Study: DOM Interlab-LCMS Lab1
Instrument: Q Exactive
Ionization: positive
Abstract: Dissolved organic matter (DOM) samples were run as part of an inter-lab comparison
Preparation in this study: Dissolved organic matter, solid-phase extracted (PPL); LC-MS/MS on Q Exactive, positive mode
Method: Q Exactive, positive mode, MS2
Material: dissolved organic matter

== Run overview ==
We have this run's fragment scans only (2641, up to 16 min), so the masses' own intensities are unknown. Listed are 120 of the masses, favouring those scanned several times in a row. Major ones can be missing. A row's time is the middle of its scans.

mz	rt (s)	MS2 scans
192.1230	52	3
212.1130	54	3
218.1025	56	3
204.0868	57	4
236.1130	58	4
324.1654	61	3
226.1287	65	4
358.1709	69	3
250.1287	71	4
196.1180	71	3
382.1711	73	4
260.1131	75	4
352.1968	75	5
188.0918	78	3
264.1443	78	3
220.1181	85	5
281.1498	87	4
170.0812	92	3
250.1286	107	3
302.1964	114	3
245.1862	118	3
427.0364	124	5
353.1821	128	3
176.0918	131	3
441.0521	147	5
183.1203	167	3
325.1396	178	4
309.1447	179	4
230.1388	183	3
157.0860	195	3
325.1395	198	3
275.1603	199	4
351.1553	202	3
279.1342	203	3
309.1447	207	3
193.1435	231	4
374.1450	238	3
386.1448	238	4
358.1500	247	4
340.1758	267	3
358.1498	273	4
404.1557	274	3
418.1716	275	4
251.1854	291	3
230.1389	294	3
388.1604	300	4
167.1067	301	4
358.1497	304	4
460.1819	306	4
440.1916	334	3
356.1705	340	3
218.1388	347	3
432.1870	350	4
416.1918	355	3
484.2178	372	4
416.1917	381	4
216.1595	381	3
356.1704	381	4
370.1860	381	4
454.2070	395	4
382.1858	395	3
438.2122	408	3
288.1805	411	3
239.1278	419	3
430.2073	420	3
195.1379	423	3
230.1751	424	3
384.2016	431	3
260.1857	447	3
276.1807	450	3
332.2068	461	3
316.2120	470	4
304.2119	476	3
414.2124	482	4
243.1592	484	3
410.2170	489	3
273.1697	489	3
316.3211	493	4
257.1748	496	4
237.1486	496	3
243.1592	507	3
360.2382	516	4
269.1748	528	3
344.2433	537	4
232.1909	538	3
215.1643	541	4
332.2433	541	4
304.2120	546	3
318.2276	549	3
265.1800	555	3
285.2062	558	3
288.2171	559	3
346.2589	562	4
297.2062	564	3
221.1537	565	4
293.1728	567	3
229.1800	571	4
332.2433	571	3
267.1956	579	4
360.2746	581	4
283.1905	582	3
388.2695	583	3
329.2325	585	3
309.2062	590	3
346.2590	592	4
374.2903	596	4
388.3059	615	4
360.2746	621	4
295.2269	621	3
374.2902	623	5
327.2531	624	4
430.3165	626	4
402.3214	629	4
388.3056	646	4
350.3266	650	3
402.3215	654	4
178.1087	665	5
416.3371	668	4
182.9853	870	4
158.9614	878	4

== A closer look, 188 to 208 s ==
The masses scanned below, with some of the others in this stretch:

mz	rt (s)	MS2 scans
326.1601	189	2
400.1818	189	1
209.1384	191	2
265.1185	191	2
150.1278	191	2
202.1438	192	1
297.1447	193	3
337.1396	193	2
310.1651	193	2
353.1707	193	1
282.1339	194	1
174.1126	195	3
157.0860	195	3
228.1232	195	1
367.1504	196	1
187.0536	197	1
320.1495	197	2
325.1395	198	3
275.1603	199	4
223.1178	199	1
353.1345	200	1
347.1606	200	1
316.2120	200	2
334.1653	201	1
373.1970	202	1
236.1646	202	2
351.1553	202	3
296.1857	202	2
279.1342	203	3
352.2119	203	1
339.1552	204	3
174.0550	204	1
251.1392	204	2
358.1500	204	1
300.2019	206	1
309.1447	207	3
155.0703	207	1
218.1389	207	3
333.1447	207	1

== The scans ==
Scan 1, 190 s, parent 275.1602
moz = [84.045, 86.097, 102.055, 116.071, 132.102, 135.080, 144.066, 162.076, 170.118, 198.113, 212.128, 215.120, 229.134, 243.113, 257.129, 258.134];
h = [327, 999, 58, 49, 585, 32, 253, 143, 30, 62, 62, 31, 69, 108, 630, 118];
Likely formula C12H22N2O5 ([M+H]+, ion C12H23N2O5+). Class: Carboxylic acids and derivatives.
Candidates for C12H22N2O5 [M+H]+, with the chance of each: 0.08 COC(=O)C(N)CCC(=O)NC(CC(C)C)C(=O)O (in silico); 0.03 CCC(C)C(NC(=O)CCC(N)C(=O)OC)C(=O)O (in silico); 0.89 other
Assigned peaks: 212.128 C11H18NO3+ loss of CH5NO2; 198.113 C10H16NO3+ loss of C2H7NO2; 162.076 C6H12NO4+ loss of C6H11NO; 144.066 C6H10NO3+ loss of C6H13NO2; 132.102 C6H14NO2+ loss of C6H9NO3; 116.071 C5H10NO2+ loss of C7H13NO3; 102.055 C4H8NO2+ loss of C8H15NO3; 86.097 C5H12N+ loss of C7H11NO5; 84.045 C4H6NO+ loss of C8H17NO4

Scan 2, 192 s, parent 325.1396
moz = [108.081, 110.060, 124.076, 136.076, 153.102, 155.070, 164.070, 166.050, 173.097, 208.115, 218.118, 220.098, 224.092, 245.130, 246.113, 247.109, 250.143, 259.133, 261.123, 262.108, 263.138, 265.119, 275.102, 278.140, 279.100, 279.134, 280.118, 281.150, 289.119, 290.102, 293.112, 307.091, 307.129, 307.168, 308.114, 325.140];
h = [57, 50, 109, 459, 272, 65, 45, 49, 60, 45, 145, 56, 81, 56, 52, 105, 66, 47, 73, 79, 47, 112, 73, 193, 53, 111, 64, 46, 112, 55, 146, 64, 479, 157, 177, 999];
Ion formula C15H21N2O6+; adduct and structure open.
Assigned peaks: 325.140 C15H21N2O6+ (precursor); 307.129 C15H19N2O5+ loss of H2O; 290.102 C15H16NO5+ loss of H2O + NH3; 289.119 C15H17N2O4+ loss of 2 H2O; 281.150 C14H21N2O4+ loss of CO2; 280.118 C14H18NO5+ loss of CH3NO; 279.134 C14H19N2O4+ loss of CH2O2; 275.102 C14H15N2O4+; 265.119 C13H17N2O4+ loss of C2H4O2; 263.138 C14H19N2O3+ loss of CH2O3; 262.108 C14H16NO4+ loss of CH5NO2; 261.123 C14H17N2O3+ loss of CH2O2 + H2O; 250.143 C14H20NO3+ loss of CHNO3; 247.109 C13H15N2O3+ loss of C2H6O3; 246.113 C14H16NO3+ loss of CH5NO3; 245.130 C14H17N2O2+ loss of CH4O4; 224.092 C11H14NO4+ loss of C4H7NO2; 220.098 C12H14NO3+ loss of C3H7NO3; 218.118 C13H16NO2+ loss of C2H5NO4; 173.097 C12H13O+ loss of C3H8N2O5; 166.050 C8H8NO3+ loss of C7H13NO3; 164.070 C9H10NO2+ loss of C6H11NO4; 155.070 C8H11O3+ loss of C7H10N2O3; 153.102 C8H13N2O+ loss of C7H8O5; 136.076 C8H10NO+ loss of C7H11NO5; 124.076 C7H10NO+; 110.060 C6H8NO+; 108.081 C7H10N+

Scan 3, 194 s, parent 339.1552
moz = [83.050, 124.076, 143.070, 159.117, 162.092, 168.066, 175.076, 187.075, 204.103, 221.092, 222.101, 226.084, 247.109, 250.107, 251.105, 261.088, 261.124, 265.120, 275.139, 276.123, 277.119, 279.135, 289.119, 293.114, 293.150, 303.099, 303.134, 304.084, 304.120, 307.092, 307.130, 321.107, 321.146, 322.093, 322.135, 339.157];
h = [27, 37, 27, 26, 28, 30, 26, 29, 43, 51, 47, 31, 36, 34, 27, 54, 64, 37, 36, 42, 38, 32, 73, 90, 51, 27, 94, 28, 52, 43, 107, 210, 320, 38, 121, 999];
Tentative composition C16H23N2O6+.
Candidates for C16H22N2O6 [M+H]+, with the chance of each: 0.11 Pyriferine b, C=C1CCC(OC)C(=O)C1=C(O)C1(C)NC(=O)CCC(N)C(=O)O1; 0.89 other
Assigned peaks: 339.157 C16H23N2O6+ (precursor); 321.146 C16H21N2O5+ loss of H2O; 307.130 C15H19N2O5+ loss of CH4O; 303.134 C16H19N2O4+ loss of 2 H2O; 293.150 C15H21N2O4+ loss of CH2O2; 293.114 C14H17N2O5+ loss of C2H6O; 289.119 C15H17N2O4+; 277.119 C14H17N2O4+ loss of C2H6O2; 276.123 C15H18NO4+ loss of CH5NO2; 275.139 C15H19N2O3+ loss of CH2O2 + H2O; 261.124 C14H17N2O3+ loss of C2H6O3; 261.088 C13H13N2O4+; 250.107 C13H16NO4+ loss of C3H7NO2; 222.101 C11H14N2O3+•; 221.092 C11H13N2O3+ loss of C5H10O3; 187.075 C12H11O2+ loss of C4H12N2O4; 175.076 C11H11O2+ loss of C5H12N2O4; 168.066 C8H10NO3+ loss of C8H13NO3; 162.092 C10H12NO+ loss of C6H11NO5; 159.117 C12H15+ loss of C4H8N2O6; 143.070 C7H11O3+ loss of C9H12N2O3; 124.076 C7H10NO+; 83.050 C5H7O+

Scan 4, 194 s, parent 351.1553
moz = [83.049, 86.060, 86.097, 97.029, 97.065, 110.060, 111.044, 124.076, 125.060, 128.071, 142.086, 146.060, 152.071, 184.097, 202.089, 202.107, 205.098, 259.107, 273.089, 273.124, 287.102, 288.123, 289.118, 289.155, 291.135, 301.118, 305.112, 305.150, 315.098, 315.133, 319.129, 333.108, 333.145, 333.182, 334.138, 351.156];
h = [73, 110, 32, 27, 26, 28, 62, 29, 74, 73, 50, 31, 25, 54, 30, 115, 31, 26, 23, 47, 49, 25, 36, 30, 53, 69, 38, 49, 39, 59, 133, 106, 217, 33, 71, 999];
Ion formula C17H23N2O6+; adduct and structure open.
Assigned peaks: 351.156 C17H23N2O6+ (precursor); 333.145 C17H21N2O5+ loss of H2O; 319.129 C16H19N2O5+ loss of CH4O; 315.133 C17H19N2O4+ loss of 2 H2O; 305.150 C16H21N2O4+ loss of CH2O2; 301.118 C16H17N2O4+; 291.135 C15H19N2O4+ loss of C2H4O2; 289.155 C16H21N2O3+ loss of CH2O3; 289.118 C15H17N2O4+ loss of C2H6O2; 288.123 C16H18NO4+ loss of CH5NO2; 287.102 C15H15N2O4+; 273.124 C15H17N2O3+ loss of C2H6O3; 259.107 C14H15N2O3+ loss of C3H8O3; 202.107 C9H16NO4+ loss of C8H7NO2; 184.097 C9H14NO3+ loss of C8H9NO3; 152.071 C8H10NO2+ loss of C9H13NO4; 146.060 C9H8NO+; 142.086 C7H12NO2+; 128.071 C6H10NO2+; 125.060 C7H9O2+; 124.076 C7H10NO+; 111.044 C6H7O2+; 110.060 C6H8NO+; 97.065 C6H9O+; 97.029 C5H5O2+; 86.097 C5H12N+; 86.060 C4H8NO+; 83.049 C5H7O+

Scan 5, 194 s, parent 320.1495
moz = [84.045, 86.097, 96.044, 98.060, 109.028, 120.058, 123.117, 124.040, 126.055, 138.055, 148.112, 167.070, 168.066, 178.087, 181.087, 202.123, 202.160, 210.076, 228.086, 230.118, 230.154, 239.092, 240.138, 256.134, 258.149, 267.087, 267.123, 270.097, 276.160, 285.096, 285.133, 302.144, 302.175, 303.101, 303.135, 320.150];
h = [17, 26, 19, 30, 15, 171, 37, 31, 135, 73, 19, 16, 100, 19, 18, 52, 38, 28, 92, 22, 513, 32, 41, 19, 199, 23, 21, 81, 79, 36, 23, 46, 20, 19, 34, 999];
Tentative composition C17H22NO5+.
Assigned peaks: 320.150 C17H22NO5+ (precursor); 276.160 C16H22NO3+ loss of CO2; 267.123 C14H19O5+ loss of C3H3N; 258.149 C16H20NO2+ loss of CH2O3; 240.138 C16H18NO+ loss of CH4O4; 239.092 C12H15O5+ loss of C5H7N; 230.154 C15H20NO+ loss of C2H2O4; 230.118 C14H16NO2+ loss of C3H6O3; 228.086 C10H14NO5+ loss of C7H8; 210.076 C10H12NO4+ loss of C7H10O; 202.160 C14H20N+ loss of C3H2O5; 202.123 C13H16NO+ loss of C4H6O4; 168.066 C8H10NO3+ loss of C9H12O2; 138.055 C7H8NO2+ loss of C10H14O3; 126.055 C6H8NO2+ loss of C11H14O3; 124.040 C6H6NO2+ loss of C11H16O3; 123.117 C9H15+ loss of C8H7NO5; 120.058 C8H8O+•; 98.060 C5H8NO+; 86.097 C5H12N+

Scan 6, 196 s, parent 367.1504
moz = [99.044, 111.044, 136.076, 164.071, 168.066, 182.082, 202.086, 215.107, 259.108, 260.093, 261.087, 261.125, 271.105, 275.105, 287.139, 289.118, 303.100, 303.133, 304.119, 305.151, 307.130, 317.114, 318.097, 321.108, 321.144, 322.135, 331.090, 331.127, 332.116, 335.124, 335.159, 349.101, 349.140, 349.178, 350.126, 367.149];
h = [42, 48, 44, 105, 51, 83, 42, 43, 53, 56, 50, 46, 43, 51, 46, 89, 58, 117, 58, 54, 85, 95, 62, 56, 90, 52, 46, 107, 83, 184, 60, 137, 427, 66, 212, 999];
Tentative composition C17H23N2O7+. A better scan would help confirm this.
Assigned peaks: 367.149 C17H23N2O7+ (precursor); 349.140 C17H21N2O6+ loss of H2O; 335.124 C16H19N2O6+ loss of CH4O; 321.144 C16H21N2O5+ loss of CH2O2; 321.108 C15H17N2O6+ loss of C2H6O; 318.097 C16H16NO6+; 317.114 C16H17N2O5+; 307.130 C15H19N2O5+ loss of C2H4O2; 304.119 C16H18NO5+ loss of CH5NO2; 303.133 C16H19N2O4+ loss of CH2O2 + H2O; 289.118 C15H17N2O4+ loss of C2H6O3; 287.139 C16H19N2O3+ loss of CH4O4; 271.105 C12H17NO6+•; 261.087 C13H13N2O4+ loss of C4H10O3; 259.108 C14H15N2O3+ loss of C3H8O4; 215.107 C14H15O2+ loss of C3H8N2O5; 202.086 C12H12NO2+ loss of C5H11NO5; 182.082 C9H12NO3+ loss of C8H11NO4; 168.066 C8H10NO3+ loss of C9H13NO4; 164.071 C9H10NO2+; 136.076 C8H10NO+; 111.044 C6H7O2+; 99.044 C5H7O2+

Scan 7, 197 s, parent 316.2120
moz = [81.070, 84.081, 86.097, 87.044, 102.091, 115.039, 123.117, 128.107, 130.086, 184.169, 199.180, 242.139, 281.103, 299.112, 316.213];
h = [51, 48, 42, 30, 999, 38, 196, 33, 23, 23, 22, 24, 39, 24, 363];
Likely formula C16H29NO5 ([M+H]+, ion C16H30NO5+). Class: Fatty Acyls.
Candidates for C16H29NO5 [M+H]+, with the chance of each: 0.11 COC(=O)CCC(=O)OCCN1C(C)(C)CC(O)CC1(C)C; 0.03 CC1(C)CC(OC(=O)CCCC(=O)O)CC(C)(C)N1CCO (in silico); 0.03 COC(=O)CCC(=O)OC1CC(C)(C)N(CCO)C(C)(C)C1 (in silico); 0.83 other
Assigned peaks: 316.213 C16H30NO5+ (precursor); 123.117 C9H15+ loss of C7H15NO5; 102.091 C5H12NO+; 86.097 C5H12N+; 84.081 C5H10N+; 81.070 C6H9+

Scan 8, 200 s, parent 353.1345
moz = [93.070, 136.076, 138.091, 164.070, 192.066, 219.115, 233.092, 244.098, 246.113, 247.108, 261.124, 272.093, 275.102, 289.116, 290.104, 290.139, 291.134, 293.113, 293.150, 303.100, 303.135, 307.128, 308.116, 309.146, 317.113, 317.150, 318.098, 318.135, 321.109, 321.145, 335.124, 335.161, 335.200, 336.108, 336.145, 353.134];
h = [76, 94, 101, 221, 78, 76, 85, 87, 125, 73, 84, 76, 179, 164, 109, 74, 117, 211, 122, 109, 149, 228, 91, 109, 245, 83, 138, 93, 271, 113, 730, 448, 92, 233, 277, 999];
Tentative composition C16H21N2O7+.
Assigned peaks: 353.134 C16H21N2O7+ (precursor); 336.108 C16H18NO7+ loss of NH3; 335.124 C16H19N2O6+ loss of H2O; 321.109 C15H17N2O6+ loss of CH4O; 318.098 C16H16NO6+ loss of H2O + NH3; 317.113 C16H17N2O5+ loss of 2 H2O; 309.146 C15H21N2O5+ loss of CO2; 307.128 C15H19N2O5+ loss of CH2O2; 293.113 C14H17N2O5+ loss of C2H4O2; 291.134 C15H19N2O4+ loss of CH2O3; 290.104 C15H16NO5+ loss of CH5NO2; 289.116 C12H19NO7+•; 275.102 C14H15N2O4+ loss of C2H6O3; 272.093 C15H14NO4+; 261.124 C14H17N2O3+ loss of C2H4O4; 247.108 C13H15N2O3+ loss of C3H6O4; 246.113 C14H16NO3+ loss of C2H5NO4; 233.092 C12H13N2O3+ loss of C4H8O4; 192.066 C10H10NO3+ loss of C6H11NO4; 164.070 C9H10NO2+ loss of C7H11NO5; 138.091 C8H12NO+; 136.076 C8H10NO+; 93.070 C7H9+

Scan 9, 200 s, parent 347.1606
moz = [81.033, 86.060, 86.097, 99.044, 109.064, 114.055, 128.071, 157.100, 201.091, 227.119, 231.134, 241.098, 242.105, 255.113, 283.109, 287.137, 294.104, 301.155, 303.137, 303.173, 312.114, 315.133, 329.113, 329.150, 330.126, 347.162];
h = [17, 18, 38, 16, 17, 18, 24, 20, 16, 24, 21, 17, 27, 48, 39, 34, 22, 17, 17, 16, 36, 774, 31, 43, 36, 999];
Likely formula C18H22N2O5 ([M+H]+, ion C18H23N2O5+).

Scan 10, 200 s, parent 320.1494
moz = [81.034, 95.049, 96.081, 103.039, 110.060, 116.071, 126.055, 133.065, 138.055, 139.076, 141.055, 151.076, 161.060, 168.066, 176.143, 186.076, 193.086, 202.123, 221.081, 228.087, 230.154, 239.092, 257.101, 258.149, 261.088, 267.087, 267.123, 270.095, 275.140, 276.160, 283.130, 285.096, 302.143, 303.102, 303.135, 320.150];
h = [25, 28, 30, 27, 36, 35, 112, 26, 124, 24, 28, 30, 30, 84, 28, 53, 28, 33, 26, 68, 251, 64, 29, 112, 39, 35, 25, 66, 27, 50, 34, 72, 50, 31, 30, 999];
Tentative composition C17H22NO5+.
Assigned peaks: 320.150 C17H22NO5+ (precursor); 276.160 C16H22NO3+ loss of CO2; 267.123 C14H19O5+ loss of C3H3N; 258.149 C16H20NO2+ loss of CH2O3; 239.092 C12H15O5+ loss of C5H7N; 230.154 C15H20NO+ loss of C2H2O4; 228.087 C10H14NO5+ loss of C7H8; 221.081 C12H13O4+ loss of C5H9NO; 202.123 C13H16NO+ loss of C4H6O4; 193.086 C11H13O3+ loss of C6H9NO2; 186.076 C8H12NO4+ loss of C9H10O; 176.143 C12H18N+ loss of C5H4O5; 168.066 C8H10NO3+ loss of C9H12O2; 161.060 C10H9O2+ loss of C7H13NO3; 151.076 C9H11O2+ loss of C8H11NO3; 141.055 C7H9O3+ loss of C10H13NO2; 139.076 C8H11O2+ loss of C9H11NO3; 138.055 C7H8NO2+ loss of C10H14O3; 133.065 C9H9O+ loss of C8H13NO4; 126.055 C6H8NO2+ loss of C11H14O3; 116.071 C5H10NO2+; 110.060 C6H8NO+; 103.039 C4H7O3+; 96.081 C6H10N+; 95.049 C6H7O+; 81.034 C5H5O+

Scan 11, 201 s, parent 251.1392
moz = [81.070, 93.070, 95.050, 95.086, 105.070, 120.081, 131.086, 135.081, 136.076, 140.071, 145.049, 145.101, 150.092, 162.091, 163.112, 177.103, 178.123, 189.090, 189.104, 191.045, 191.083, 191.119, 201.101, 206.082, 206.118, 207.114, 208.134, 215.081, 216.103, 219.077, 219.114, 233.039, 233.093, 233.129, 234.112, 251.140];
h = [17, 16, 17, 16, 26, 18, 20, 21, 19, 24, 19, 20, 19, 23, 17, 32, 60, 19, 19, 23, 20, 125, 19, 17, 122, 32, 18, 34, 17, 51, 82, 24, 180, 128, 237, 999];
Likely formula C13H18N2O3 ([M+H]+, ion C13H19N2O3+).
Candidates for C13H18N2O3 [M+H]+, with the chance of each: 0.39 Heptabarb, CCC1(C2=CCCCCC2)C(=O)NC(=O)NC1=O; 0.19 Cladosin C (major tautomer), CC(C)=C1NC(=O)C(C(=N)C=CCC(C)O)=C1O; 0.42 other
Assigned peaks: 251.140 C13H19N2O3+ (precursor); 234.112 C13H16NO3+ loss of NH3; 233.129 C13H17N2O2+ loss of H2O; 219.114 C12H15N2O2+ loss of CH4O; 216.103 C13H14NO2+ loss of H2O + NH3; 208.134 C12H18NO2+ loss of HNCO; 207.114 C11H15N2O2+ loss of C2H4O; 206.118 C12H16NO2+ loss of CH3NO; 206.082 C11H12NO3+ loss of C2H7N; 191.119 C11H15N2O+ loss of C2H4O2; 191.083 C10H11N2O2+ loss of C3H8O; 178.123 C11H16NO+ loss of C2H3NO2; 177.103 C10H13N2O+ loss of C3H6O2; 163.112 C11H15O+ loss of C2H4N2O2; 162.091 C10H12NO+ loss of C3H7NO2; 150.092 C9H12NO+ loss of C4H7NO2; 145.101 C11H13+ loss of C2H6N2O3; 140.071 C7H10NO2+ loss of C6H9NO; 136.076 C8H10NO+ loss of C5H9NO2; 135.081 C9H11O+ loss of C4H8N2O2; 131.086 C10H11+ loss of C3H8N2O3; 120.081 C8H10N+ loss of C5H9NO3; 105.070 C8H9+ loss of C5H10N2O3; 95.086 C7H11+ loss of C6H8N2O3; 95.050 C6H7O+ loss of C7H12N2O2; 93.070 C7H9+ loss of C6H10N2O3; 81.070 C6H9+ loss of C7H10N2O3

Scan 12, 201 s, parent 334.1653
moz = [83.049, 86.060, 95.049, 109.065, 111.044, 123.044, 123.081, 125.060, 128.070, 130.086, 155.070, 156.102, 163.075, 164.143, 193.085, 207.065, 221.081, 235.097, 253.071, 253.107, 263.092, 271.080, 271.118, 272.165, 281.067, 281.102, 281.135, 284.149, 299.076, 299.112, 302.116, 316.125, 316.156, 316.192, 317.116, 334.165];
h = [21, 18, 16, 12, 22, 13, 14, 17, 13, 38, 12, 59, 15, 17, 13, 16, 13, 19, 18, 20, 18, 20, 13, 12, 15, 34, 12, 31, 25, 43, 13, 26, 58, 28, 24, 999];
Mass differences fit H2O to 316.156. By mass alone: 164.143 C11H18N+, 156.102 C8H14NO2+, 155.070 C8H11O3+, 130.086 C6H12NO2+, 128.070 C6H10NO2+, 125.060 C7H9O2+, 123.081 C8H11O+, 123.044 C7H7O2+, 111.044 C6H7O2+, 109.065 C7H9O+, 95.049 C6H7O+, 86.060 C4H8NO+, 83.049 C5H7O+.

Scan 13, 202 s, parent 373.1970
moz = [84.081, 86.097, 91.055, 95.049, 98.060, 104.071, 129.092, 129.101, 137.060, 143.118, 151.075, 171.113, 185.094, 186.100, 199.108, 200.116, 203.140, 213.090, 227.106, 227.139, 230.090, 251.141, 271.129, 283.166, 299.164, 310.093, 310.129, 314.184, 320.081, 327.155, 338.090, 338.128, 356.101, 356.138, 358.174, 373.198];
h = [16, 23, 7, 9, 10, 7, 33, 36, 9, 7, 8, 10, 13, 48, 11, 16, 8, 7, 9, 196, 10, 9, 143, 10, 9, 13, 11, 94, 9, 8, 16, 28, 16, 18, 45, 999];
Tentative formulas, best first: C17H29N2O7+, score 0.32. Mass differences fit C6H10O4 to 227.139. By mass alone: 171.113 C8H15N2O2+, 86.097 C5H12N+, 84.081 C5H10N+.

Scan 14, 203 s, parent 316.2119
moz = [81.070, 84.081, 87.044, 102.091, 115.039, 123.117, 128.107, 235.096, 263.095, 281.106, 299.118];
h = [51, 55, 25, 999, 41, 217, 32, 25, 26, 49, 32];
Likely formula C16H29NO5 ([M+H]+, ion C16H30NO5+).
Assigned peaks: 123.117 C9H15+ loss of C7H15NO5; 115.039 C5H7O3+; 102.091 C5H12NO+; 84.081 C5H10N+; 81.070 C6H9+

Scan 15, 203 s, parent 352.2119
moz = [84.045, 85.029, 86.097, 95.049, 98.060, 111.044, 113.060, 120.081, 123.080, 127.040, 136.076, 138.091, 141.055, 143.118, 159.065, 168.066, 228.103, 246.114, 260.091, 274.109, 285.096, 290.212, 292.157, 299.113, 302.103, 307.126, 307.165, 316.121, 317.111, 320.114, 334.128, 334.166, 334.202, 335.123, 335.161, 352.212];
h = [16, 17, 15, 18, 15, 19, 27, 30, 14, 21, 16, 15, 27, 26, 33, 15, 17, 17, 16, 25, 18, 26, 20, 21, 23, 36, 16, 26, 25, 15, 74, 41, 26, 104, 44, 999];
Tentative composition C19H30NO5+.

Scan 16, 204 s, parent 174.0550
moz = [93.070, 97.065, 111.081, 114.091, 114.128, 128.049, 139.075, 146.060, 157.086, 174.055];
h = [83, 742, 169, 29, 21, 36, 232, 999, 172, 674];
[M+H]+ of C10H7NO2; a weak lead is 2-quinolinecarboxylic acid, O=C(O)c1ccc2ccccc2n1 or something close to it.

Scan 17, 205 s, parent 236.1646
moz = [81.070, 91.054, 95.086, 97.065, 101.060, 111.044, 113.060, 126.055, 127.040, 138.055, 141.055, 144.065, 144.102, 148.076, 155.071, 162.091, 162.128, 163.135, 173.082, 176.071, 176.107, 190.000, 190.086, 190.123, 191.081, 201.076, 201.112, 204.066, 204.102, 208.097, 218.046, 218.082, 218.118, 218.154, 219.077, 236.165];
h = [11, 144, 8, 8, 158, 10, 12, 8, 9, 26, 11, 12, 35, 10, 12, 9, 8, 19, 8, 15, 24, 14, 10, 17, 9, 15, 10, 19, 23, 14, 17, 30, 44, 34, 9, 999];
Ion formula C14H22NO2+; adduct and structure open.
Candidates, with the chance of each: 0.24 benzyl-(4-methoxy-4-oxobutyl)-dimethylazanium, COC(=O)CCC[N+](C)(C)Cc1ccccc1 as [M]+; 0.05 5-(1-phenylpropan-2-ylamino)pentanoic acid, CC(Cc1ccccc1)NCCCCC(=O)O as [M+H]+; 0.71 other
Assigned peaks: 236.165 C14H22NO2+ (precursor); 218.154 C14H20NO+ loss of H2O; 190.123 C12H16NO+ loss of C2H6O; 176.107 C11H14NO+ loss of C3H8O; 163.135 C11H17N+•; 162.128 C11H16N+ loss of C3H6O2; 162.091 C10H12NO+ loss of C4H10O; 148.076 C9H10NO+ loss of C5H12O; 144.102 C7H14NO2+ loss of C7H8; 138.055 C7H8NO2+ loss of C7H14; 126.055 C6H8NO2+ loss of C8H14; 113.060 C6H9O2+ loss of C8H13N; 111.044 C6H7O2+ loss of C8H15N; 101.060 C5H9O2+ loss of C9H13N; 97.065 C6H9O+ loss of C8H13NO; 95.086 C7H11+ loss of C7H11NO2; 91.054 C7H7+ loss of C7H15NO2; 81.070 C6H9+ loss of C8H13NO2

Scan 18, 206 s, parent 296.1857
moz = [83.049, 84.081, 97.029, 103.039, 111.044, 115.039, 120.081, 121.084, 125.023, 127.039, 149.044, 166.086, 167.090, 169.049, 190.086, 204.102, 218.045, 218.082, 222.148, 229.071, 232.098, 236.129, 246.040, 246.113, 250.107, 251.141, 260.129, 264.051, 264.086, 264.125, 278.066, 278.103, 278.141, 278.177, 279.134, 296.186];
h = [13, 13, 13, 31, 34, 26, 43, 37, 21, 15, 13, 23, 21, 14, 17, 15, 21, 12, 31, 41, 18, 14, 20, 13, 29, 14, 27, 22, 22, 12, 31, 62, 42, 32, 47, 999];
Tentative composition C16H26NO4+. A better scan would help confirm this.

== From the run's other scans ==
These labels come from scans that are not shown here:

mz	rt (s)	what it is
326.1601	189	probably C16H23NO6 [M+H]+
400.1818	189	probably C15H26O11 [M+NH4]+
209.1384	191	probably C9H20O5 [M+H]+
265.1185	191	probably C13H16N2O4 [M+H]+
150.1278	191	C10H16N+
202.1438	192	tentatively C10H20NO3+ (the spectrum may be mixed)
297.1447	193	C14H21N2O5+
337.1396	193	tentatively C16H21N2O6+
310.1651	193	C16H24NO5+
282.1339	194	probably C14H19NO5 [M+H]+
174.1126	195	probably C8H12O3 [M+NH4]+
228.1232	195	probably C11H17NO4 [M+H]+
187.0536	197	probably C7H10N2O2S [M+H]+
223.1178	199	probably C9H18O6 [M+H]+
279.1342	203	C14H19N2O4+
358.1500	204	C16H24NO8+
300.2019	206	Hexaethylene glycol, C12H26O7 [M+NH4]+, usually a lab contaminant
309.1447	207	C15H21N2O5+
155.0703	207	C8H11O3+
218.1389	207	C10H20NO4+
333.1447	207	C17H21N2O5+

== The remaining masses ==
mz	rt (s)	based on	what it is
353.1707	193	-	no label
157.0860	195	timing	probably [M+H]+ of the molecule that gives 174.1126 (C8H12O3)
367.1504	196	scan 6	tentatively C17H23N2O7+
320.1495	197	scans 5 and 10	tentatively C17H22NO5+
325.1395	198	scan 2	C15H21N2O6+
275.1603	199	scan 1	probably C12H22N2O5 [M+H]+
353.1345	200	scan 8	tentatively C16H21N2O7+
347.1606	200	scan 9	probably C18H22N2O5 [M+H]+
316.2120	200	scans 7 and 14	probably C16H29NO5 [M+H]+
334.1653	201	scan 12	no label
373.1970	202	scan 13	no label
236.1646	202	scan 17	C14H22NO2+
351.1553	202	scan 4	C17H23N2O6+
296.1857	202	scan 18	tentatively C16H26NO4+
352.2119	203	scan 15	tentatively C19H30NO5+
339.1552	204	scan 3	tentatively C16H23N2O6+
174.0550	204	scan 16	tentatively 2-quinolinecarboxylic acid or an isomer, C10H7NO2 [M+H]+
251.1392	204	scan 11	probably C13H18N2O3 [M+H]+

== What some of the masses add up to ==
- At 195 s, 2 masses probably come from one molecule, C8H12O3: 174.1126 [M+NH4]+ and 157.0860 [M+H]+.